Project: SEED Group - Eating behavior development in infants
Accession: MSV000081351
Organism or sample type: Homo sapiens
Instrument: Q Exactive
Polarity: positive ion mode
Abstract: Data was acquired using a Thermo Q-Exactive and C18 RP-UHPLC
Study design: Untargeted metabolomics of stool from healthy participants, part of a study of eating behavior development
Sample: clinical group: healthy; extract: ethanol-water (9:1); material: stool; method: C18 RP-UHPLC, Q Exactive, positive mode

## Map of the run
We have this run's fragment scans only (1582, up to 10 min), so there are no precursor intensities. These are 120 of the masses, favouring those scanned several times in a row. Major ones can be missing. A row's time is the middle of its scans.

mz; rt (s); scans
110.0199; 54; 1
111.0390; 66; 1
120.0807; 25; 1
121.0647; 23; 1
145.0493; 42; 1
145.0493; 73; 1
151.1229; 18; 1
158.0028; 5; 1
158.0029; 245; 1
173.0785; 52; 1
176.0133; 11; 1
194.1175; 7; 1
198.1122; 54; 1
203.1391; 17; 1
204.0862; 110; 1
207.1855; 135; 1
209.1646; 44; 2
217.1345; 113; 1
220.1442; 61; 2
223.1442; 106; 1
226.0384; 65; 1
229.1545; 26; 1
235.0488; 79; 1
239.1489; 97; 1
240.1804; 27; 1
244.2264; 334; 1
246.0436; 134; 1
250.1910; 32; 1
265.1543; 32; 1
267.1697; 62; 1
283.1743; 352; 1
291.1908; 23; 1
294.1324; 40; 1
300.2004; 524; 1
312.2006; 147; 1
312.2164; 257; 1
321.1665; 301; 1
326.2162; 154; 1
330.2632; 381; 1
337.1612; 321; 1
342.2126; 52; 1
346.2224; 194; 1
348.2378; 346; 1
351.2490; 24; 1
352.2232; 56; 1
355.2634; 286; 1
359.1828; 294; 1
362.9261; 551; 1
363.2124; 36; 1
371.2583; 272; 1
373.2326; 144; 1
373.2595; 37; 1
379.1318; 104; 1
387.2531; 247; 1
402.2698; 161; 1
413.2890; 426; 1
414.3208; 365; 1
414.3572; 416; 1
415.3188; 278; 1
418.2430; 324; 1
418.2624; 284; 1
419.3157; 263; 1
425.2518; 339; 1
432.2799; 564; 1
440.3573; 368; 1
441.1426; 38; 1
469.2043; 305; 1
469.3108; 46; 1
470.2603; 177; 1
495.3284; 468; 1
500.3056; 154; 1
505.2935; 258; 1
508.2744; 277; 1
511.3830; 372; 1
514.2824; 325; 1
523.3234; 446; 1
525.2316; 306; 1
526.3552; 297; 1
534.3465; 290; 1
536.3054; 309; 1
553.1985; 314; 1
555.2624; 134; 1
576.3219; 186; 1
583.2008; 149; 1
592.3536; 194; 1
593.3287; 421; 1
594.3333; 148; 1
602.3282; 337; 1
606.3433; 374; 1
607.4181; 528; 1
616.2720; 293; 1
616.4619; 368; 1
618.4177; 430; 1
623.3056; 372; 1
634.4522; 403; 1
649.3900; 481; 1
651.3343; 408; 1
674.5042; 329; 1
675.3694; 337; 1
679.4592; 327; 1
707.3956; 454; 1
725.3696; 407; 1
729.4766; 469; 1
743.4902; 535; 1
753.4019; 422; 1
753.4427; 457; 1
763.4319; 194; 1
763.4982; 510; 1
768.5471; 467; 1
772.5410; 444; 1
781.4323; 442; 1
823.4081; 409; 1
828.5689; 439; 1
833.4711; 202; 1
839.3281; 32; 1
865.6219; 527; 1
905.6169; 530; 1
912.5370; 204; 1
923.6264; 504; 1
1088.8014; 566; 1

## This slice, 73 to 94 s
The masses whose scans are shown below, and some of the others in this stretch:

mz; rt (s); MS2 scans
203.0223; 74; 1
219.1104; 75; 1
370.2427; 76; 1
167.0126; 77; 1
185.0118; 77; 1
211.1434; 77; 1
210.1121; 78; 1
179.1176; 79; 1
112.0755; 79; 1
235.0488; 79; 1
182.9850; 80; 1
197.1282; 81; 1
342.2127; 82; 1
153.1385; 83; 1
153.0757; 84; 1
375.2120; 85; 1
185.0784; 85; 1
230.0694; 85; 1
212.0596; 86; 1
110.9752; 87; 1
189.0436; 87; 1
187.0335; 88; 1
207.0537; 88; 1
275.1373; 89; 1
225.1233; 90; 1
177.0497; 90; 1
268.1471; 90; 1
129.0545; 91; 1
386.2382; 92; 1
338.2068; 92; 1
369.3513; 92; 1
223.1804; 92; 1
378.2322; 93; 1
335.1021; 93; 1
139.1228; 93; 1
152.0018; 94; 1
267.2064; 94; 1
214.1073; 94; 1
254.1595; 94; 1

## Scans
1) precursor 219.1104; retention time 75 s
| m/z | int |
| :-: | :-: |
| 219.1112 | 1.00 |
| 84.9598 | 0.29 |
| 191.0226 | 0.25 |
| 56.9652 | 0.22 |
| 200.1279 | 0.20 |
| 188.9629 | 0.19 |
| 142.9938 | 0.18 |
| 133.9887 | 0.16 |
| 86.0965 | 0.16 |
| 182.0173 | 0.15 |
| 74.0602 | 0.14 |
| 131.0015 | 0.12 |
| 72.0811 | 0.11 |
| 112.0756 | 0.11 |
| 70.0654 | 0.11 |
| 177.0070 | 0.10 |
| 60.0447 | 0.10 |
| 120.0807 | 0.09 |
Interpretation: The ion is C10H16N2NaO2+. This ion alone may not settle the call. Some main peaks are unassigned, so the spectrum may be mixed.

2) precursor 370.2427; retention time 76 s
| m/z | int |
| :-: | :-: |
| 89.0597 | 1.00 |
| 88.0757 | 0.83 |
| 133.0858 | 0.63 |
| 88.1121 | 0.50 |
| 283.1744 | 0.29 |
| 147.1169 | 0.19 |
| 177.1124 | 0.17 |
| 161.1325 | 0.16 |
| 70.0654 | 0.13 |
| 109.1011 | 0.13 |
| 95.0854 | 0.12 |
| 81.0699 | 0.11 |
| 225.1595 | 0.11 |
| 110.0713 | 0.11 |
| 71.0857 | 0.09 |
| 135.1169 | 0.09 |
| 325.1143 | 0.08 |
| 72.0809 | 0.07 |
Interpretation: Ion formula probably C16H36NO8+.
Ranked candidates for C16H35NO8 [M+H]+:
- 0.20 OCCNCCOCCOCCOCCOCCOCCOCCO
- 0.18 NCCOCCOCCOCCOCCOCCOCCOCCO
- 0.62 not listed
Peak assignments:
- 70.0654 C4H8N+
- 71.0857 C5H11+
- 72.0809 C4H10N+
- 81.0699 C6H9+
- 88.0757 C4H10NO+
- 88.1121 C5H14N+
- 89.0597 C4H9O2+
- 95.0854 C7H11+
- 109.1011 C8H13+
- 135.1169 C10H15+
- 147.1169 C11H15+
- 161.1325 C12H17+
- 177.1124 C8H17O4+
- 283.1744 C12H27O7+ (loss of C4H9NO)

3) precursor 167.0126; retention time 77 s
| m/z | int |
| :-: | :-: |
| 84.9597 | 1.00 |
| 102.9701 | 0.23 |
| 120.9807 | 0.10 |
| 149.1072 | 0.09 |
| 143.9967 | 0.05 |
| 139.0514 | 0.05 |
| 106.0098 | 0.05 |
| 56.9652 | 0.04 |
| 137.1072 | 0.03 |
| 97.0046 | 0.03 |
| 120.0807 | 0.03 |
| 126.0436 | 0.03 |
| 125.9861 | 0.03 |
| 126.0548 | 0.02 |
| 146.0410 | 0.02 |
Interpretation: Reads as inorganic or metal-containing ion.

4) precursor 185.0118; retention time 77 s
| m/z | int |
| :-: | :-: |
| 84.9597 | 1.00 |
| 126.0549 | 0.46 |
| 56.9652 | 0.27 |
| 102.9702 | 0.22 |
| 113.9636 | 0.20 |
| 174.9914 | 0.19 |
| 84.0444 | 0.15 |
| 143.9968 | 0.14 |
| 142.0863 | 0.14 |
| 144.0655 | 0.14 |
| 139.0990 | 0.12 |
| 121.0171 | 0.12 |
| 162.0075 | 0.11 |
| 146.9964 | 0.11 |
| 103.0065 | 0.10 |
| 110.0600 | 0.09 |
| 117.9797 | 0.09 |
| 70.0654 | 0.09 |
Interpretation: Fragments with one fitting formula: 84.0444 C4H6NO+. No formula scored well. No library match.

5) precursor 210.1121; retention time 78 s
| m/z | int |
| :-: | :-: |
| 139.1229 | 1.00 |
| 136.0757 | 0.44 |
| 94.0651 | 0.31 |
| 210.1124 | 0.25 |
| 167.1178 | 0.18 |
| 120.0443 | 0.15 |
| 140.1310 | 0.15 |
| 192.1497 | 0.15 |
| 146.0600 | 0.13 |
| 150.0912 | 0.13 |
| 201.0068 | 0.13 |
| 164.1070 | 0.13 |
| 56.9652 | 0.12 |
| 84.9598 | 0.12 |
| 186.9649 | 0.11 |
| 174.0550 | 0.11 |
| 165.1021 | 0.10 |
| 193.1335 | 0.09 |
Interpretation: C11H16NO3+; most likely C11H15NO3 as [M+H]+. No structure assigned.

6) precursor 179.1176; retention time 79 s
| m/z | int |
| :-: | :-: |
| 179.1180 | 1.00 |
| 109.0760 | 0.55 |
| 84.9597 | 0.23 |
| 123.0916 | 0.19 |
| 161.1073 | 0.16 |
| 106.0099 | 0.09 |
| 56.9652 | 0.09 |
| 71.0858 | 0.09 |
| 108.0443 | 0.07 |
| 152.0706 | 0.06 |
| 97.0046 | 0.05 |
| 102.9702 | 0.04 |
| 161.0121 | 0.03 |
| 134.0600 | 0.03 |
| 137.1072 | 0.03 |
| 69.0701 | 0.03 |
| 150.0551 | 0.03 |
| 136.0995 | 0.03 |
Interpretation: The ion is C10H15N2O+.
Peak assignments:
- 69.0701 C5H9+
- 71.0858 C5H11+
- 108.0443 C6H6NO+ (loss of C4H9N)
- 109.0760 C6H9N2+ (loss of C4H6O)
- 123.0916 C7H11N2+ (loss of C3H4O)
- 134.0600 C8H8NO+ (loss of C2H7N)
- 137.1072 C8H13N2+ (loss of C2H2O)
- 161.1073 C10H13N2+ (loss of H2O)
- 179.1180 C10H15N2O+ precursor

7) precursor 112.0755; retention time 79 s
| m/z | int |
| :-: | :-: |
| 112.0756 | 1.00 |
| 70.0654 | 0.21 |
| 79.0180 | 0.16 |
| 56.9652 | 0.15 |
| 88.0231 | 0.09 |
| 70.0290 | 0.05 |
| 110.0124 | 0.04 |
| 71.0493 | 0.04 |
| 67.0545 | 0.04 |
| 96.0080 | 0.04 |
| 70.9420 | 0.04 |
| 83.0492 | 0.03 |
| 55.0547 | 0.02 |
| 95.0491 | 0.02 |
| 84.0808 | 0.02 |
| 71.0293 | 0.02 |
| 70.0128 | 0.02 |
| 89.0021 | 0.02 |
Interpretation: The ion is C6H10NO+.

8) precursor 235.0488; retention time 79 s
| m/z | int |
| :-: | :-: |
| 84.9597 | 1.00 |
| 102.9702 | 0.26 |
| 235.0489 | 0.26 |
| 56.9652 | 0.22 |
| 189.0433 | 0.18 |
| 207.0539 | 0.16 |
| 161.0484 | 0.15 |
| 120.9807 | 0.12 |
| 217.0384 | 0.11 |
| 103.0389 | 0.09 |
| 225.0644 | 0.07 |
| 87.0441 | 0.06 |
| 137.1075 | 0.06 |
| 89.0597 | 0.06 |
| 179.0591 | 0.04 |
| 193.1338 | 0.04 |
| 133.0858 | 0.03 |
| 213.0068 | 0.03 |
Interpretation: Likely calcium adduct ion: CaC7H15O6+.

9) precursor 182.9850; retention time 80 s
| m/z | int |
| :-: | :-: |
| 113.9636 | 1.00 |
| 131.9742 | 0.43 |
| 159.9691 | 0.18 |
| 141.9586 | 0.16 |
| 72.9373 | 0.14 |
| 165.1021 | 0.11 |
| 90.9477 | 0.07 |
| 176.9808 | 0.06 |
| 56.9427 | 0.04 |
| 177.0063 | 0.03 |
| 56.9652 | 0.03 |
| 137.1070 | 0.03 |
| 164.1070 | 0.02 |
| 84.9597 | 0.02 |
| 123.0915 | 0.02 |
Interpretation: Reads as inorganic or metal-containing ion.

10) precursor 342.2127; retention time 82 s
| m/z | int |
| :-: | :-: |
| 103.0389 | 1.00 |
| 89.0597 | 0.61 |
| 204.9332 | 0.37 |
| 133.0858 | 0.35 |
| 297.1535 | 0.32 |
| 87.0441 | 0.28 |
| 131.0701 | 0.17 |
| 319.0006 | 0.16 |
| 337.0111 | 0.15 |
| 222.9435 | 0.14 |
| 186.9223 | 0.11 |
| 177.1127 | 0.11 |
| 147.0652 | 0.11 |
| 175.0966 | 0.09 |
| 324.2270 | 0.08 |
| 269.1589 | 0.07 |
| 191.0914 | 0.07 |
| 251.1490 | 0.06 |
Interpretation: [M+NH4]+ of C14H28O8; a weak lead is CCOC(=O)COCCOCCOCCOCCOCCO or something close to it.
Ranked candidates for C14H28O8 [M+NH4]+:
- 0.42 CCOC(=O)COCCOCCOCCOCCOCCO
- 0.58 not listed
Peak assignments:
- 87.0441 C4H7O2+
- 89.0597 C4H9O2+
- 103.0389 C4H7O3+
- 131.0701 C6H11O3+
- 147.0652 C6H11O4+
- 175.0966 C8H15O4+
- 177.1127 C8H17O4+
- 251.1490 C11H23O6+ (loss of C3H9NO2)
- 269.1589 C11H25O7+ (loss of C3H7NO)
- 297.1535 C12H25O8+ (loss of C2H7N)

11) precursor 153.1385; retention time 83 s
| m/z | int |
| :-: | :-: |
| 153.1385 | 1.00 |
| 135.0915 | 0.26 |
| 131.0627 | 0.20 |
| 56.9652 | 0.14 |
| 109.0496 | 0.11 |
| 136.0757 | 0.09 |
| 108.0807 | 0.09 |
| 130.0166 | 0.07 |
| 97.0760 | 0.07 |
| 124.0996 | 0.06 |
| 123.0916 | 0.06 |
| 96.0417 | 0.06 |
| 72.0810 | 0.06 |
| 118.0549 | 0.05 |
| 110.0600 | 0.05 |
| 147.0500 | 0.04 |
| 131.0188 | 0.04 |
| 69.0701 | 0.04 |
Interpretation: Ion formula probably C9H17N2+.

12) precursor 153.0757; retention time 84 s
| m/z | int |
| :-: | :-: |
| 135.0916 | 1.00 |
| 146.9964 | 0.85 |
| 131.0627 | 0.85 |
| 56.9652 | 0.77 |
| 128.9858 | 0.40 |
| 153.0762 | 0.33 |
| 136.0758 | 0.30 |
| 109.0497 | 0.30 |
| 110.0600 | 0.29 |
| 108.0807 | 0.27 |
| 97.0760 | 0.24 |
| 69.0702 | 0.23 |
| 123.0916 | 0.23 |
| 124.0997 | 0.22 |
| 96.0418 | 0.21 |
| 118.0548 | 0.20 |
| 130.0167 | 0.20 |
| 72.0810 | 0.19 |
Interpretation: Fragments with one fitting formula: 110.0600 C6H8NO+, 97.0760 C5H9N2+. No formula scored well. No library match.

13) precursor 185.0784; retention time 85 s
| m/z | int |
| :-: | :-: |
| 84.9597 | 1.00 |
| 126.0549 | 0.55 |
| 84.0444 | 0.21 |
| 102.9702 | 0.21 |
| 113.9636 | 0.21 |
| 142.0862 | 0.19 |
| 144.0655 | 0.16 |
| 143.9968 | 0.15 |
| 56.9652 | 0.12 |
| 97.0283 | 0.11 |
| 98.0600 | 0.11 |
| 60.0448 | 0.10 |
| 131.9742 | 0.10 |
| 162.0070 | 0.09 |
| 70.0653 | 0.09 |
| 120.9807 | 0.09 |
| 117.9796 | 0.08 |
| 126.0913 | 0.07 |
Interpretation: Ion formula probably C7H14NaO4+. This spectrum alone may not be enough to confirm it. Some main peaks are unassigned, so the spectrum may be mixed.

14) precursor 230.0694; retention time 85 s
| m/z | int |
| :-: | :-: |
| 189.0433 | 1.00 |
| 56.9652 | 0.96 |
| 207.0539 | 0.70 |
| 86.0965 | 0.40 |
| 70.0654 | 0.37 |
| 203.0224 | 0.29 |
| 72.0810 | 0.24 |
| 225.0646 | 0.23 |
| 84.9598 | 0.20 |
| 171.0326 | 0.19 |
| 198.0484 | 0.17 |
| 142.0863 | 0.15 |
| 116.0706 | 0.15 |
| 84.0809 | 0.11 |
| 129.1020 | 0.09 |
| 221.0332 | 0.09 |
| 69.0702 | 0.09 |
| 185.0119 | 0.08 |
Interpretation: Fragments with one fitting formula: 142.0863 C7H12NO2+, 116.0706 C5H10NO2+, 86.0965 C5H12N+, 84.0809 C5H10N+, 72.0810 C4H10N+, 70.0654 C4H8N+, 69.0702 C5H9+. No formula scored well. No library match.

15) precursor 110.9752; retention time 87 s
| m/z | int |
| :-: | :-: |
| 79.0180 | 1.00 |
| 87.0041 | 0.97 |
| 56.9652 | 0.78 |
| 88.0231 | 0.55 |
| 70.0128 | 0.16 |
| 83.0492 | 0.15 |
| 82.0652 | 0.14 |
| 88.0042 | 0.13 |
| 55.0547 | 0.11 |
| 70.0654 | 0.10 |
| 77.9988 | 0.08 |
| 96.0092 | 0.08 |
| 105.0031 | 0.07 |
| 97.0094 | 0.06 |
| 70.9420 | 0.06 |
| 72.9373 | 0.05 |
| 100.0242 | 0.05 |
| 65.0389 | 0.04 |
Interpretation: No formula scored well. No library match.

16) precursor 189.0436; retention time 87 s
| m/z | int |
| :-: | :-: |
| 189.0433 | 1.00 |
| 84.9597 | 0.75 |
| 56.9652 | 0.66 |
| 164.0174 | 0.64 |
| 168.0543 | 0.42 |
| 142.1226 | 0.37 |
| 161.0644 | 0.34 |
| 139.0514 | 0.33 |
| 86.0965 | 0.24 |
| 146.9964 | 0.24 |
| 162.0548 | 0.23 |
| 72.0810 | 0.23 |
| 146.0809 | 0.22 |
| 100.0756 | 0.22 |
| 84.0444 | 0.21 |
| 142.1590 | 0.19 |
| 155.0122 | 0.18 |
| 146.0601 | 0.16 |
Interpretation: Likely calcium adduct ion: CaC7H12NONa+.

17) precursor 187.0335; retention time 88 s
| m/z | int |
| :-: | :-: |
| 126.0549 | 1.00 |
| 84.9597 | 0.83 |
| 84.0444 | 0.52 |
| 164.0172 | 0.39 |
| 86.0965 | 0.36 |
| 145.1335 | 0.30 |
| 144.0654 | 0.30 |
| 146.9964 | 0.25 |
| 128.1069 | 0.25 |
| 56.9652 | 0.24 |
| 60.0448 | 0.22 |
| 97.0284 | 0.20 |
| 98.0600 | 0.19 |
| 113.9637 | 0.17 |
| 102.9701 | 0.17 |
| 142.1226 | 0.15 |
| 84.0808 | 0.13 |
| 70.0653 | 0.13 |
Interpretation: Fragments with one fitting formula: 84.0444 C4H6NO+, 60.0448 C2H6NO+. No formula scored well. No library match.

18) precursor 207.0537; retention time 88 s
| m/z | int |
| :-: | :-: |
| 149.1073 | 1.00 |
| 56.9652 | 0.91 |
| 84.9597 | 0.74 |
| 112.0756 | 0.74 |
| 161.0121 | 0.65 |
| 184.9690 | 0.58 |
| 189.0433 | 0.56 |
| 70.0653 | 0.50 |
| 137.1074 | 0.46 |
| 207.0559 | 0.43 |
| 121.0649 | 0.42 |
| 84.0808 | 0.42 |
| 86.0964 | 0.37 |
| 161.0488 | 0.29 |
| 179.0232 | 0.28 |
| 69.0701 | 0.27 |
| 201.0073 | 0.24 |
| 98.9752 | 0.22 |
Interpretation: Likely calcium adduct ion: CaC6H15O5+.

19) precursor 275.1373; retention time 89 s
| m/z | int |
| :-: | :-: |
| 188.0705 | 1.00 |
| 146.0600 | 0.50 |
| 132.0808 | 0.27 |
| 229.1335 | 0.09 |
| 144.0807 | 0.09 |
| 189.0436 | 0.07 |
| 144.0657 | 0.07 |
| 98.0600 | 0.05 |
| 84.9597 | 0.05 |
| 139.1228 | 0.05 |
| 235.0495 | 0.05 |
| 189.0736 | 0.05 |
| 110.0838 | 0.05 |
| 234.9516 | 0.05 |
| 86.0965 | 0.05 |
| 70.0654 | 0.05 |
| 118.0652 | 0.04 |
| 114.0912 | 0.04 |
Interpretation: [M+H]+ of C15H18N2O3; a weak lead is 3-(1H-indol-3-yl)-2-(2-methylpropanamido)propanoic acid, CC(C)C(=O)NC(Cc1c[nH]c2ccccc12)C(=O)O or something close to it.
Peak assignments:
- 70.0654 C4H8N+
- 86.0965 C5H12N+
- 98.0600 C5H8NO+
- 114.0912 C6H12NO+
- 118.0652 C8H8N+
- 132.0808 C9H10N+
- 139.1228 C8H15N2+
- 144.0657 C6H10NO3+
- 144.0807 C10H10N+
- 146.0600 C9H8NO+
- 188.0705 C11H10NO2+ (loss of C4H9NO)
- 229.1335 C14H17N2O+ (loss of CH2O2)

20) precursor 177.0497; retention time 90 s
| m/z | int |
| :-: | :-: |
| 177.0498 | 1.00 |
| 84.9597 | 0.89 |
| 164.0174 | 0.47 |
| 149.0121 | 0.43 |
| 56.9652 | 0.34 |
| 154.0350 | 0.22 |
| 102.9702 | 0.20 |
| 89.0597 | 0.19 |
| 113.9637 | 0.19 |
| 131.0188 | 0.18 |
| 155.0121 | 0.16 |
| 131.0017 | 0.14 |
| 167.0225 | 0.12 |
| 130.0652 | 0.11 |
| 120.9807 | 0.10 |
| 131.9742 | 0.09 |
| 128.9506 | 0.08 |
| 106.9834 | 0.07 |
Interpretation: Fragments with one fitting formula: 130.0652 C9H8N+. No formula scored well. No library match.

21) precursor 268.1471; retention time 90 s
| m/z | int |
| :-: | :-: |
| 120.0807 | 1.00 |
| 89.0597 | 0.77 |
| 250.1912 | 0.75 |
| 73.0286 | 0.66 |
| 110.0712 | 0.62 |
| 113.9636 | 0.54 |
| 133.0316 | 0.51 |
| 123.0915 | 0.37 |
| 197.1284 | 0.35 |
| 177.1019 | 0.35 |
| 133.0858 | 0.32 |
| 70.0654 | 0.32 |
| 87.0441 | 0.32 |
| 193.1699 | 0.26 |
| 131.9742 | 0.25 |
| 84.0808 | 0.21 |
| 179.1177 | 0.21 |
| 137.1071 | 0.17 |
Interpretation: Fragments with one fitting formula: 137.1071 C8H13N2+, 123.0915 C7H11N2+, 120.0807 C8H10N+, 110.0712 C5H8N3+, 84.0808 C5H10N+, 70.0654 C4H8N+. No formula scored well. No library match.

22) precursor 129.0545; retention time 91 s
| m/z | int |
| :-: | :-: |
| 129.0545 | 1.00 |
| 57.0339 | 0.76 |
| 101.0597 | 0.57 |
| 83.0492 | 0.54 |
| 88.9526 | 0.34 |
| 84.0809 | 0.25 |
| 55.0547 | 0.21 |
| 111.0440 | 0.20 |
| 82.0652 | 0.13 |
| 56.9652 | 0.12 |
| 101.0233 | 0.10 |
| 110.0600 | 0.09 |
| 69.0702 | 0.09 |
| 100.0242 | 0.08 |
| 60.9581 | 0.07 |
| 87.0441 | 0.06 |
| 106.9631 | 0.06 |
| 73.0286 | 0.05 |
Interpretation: Mass differences fit H2O to 111.0440, CO to 101.0597, CH2O2 to 83.0492, C2H2O3 to 55.0547. Fragments with one fitting formula: 111.0440 C6H7O2+, 101.0597 C5H9O2+, 101.0233 C4H5O3+, 87.0441 C4H7O2+, 83.0492 C5H7O+, 73.0286 C3H5O2+, 69.0702 C5H9+, 57.0339 C3H5O+, 55.0547 C4H7+. No formula scored well. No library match.

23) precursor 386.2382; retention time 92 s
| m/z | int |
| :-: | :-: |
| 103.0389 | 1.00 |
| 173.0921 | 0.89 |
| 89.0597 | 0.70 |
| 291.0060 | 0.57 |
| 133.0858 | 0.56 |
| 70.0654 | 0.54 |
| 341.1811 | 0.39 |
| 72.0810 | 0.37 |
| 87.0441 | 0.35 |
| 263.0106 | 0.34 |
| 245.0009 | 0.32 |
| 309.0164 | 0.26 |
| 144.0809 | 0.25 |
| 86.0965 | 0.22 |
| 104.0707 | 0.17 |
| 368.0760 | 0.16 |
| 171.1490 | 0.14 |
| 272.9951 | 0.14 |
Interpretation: Ion formula probably C16H36NO9+.
Peak assignments:
- 87.0441 C4H7O2+
- 89.0597 C4H9O2+
- 103.0389 C4H7O3+
- 341.1811 C14H29O9+ (loss of C2H7N)

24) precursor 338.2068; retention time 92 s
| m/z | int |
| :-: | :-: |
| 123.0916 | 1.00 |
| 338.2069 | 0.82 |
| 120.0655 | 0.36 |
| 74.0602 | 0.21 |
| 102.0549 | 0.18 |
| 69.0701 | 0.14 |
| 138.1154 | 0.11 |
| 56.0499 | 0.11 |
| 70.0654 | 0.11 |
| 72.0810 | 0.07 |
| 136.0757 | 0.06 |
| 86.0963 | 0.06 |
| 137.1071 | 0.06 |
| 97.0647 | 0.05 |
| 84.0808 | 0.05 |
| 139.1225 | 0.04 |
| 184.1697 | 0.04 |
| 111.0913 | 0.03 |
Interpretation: Candidate ion formulas, none certain: C17H28N3O4+ 0.66. If right, neutral C17H27N3O4, [M+H]+. If C17H28N3O4+: peaks explained: 137.1071 C8H13N2+, 136.0757 C8H10NO+, 123.0916 C7H11N2+, 120.0655 C4H10NO3+, 102.0549 C4H8NO2+, 97.0647 C6H9O+, 86.0963 C5H12N+, 84.0808 C5H10N+, 74.0602 C3H8NO+, 72.0810 C4H10N+, 70.0654 C4H8N+, 69.0701 C5H9+, 56.0499 C3H6N+. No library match.

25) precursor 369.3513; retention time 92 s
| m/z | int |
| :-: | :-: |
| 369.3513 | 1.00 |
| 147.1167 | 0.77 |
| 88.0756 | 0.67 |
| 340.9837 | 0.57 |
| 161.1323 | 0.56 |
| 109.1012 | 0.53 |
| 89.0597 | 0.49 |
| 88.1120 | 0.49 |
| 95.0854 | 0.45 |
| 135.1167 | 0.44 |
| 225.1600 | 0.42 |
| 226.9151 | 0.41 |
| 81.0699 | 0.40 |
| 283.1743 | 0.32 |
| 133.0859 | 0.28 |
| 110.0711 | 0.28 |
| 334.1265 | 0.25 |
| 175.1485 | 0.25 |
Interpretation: Fragments with one fitting formula: 161.1323 C12H17+, 147.1167 C11H15+, 135.1167 C10H15+, 110.0711 C5H8N3+, 109.1012 C8H13+, 95.0854 C7H11+, 89.0597 C4H9O2+, 88.1120 C5H14N+, 88.0756 C4H10NO+, 81.0699 C6H9+. No formula scored well. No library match.

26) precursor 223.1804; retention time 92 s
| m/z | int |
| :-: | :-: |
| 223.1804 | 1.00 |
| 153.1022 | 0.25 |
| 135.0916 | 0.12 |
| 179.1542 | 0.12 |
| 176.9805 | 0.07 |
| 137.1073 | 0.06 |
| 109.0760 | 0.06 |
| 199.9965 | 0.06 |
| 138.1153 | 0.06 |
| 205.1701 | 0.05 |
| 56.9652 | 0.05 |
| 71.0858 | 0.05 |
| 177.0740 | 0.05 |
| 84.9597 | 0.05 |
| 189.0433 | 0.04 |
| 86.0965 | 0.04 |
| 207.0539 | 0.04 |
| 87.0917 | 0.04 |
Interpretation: C13H23N2O+; most likely C13H22N2O as [M+H]+. No structure assigned.
Peak assignments:
- 71.0858 C5H11+
- 86.0965 C5H12N+
- 87.0917 C4H11N2+
- 109.0760 C6H9N2+
- 135.0916 C8H11N2+ (loss of C5H12O)
- 137.1073 C8H13N2+ (loss of C5H10O)
- 153.1022 C8H13N2O+ (loss of C5H10)
- 179.1542 C11H19N2+ (loss of C2H4O)
- 205.1701 C13H21N2+ (loss of H2O)
- 223.1804 C13H23N2O+ precursor

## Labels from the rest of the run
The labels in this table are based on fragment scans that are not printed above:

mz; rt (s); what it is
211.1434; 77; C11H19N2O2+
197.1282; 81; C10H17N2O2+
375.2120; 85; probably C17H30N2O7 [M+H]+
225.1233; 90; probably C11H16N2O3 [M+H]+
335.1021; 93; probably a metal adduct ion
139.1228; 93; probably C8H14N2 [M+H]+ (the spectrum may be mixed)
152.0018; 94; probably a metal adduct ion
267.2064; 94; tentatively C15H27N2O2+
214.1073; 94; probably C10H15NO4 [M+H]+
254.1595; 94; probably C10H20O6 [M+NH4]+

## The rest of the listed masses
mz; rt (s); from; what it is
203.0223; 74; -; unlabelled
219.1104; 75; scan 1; probably C10H16N2NaO2+ (the spectrum may be mixed)
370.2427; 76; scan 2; tentatively C16H36NO8+
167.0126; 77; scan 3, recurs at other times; probably an inorganic or metal-containing ion (perhaps background, or a peak's tail)
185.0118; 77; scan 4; unlabelled
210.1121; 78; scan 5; probably C11H15NO3 [M+H]+
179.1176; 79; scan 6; C10H15N2O+
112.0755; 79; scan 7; probably C6H10NO+
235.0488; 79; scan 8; probably a calcium adduct ion
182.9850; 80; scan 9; probably an inorganic or metal-containing ion
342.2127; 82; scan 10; tentatively CCOC(=O)COCCOCCOCCOCCOCCO or an isomer, C14H28O8 [M+NH4]+, usually a lab contaminant
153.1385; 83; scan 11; tentatively C9H17N2+
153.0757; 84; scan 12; unlabelled
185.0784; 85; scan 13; tentatively C7H14NaO4+ (the spectrum may be mixed)
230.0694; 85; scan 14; unlabelled
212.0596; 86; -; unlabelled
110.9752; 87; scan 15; unlabelled
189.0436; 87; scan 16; probably a calcium adduct ion
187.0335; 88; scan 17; unlabelled
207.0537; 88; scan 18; probably a calcium adduct ion
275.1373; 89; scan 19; tentatively 3-(1H-indol-3-yl)-2-(2-methylpropanamido)propanoic acid or an isomer, C15H18N2O3 [M+H]+
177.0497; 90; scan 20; unlabelled
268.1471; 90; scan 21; unlabelled
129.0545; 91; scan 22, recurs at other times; unlabelled (perhaps background, or a peak's tail)
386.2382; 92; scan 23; tentatively C16H36NO9+
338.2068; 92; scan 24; unlabelled
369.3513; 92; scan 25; unlabelled
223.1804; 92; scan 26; probably C13H22N2O [M+H]+
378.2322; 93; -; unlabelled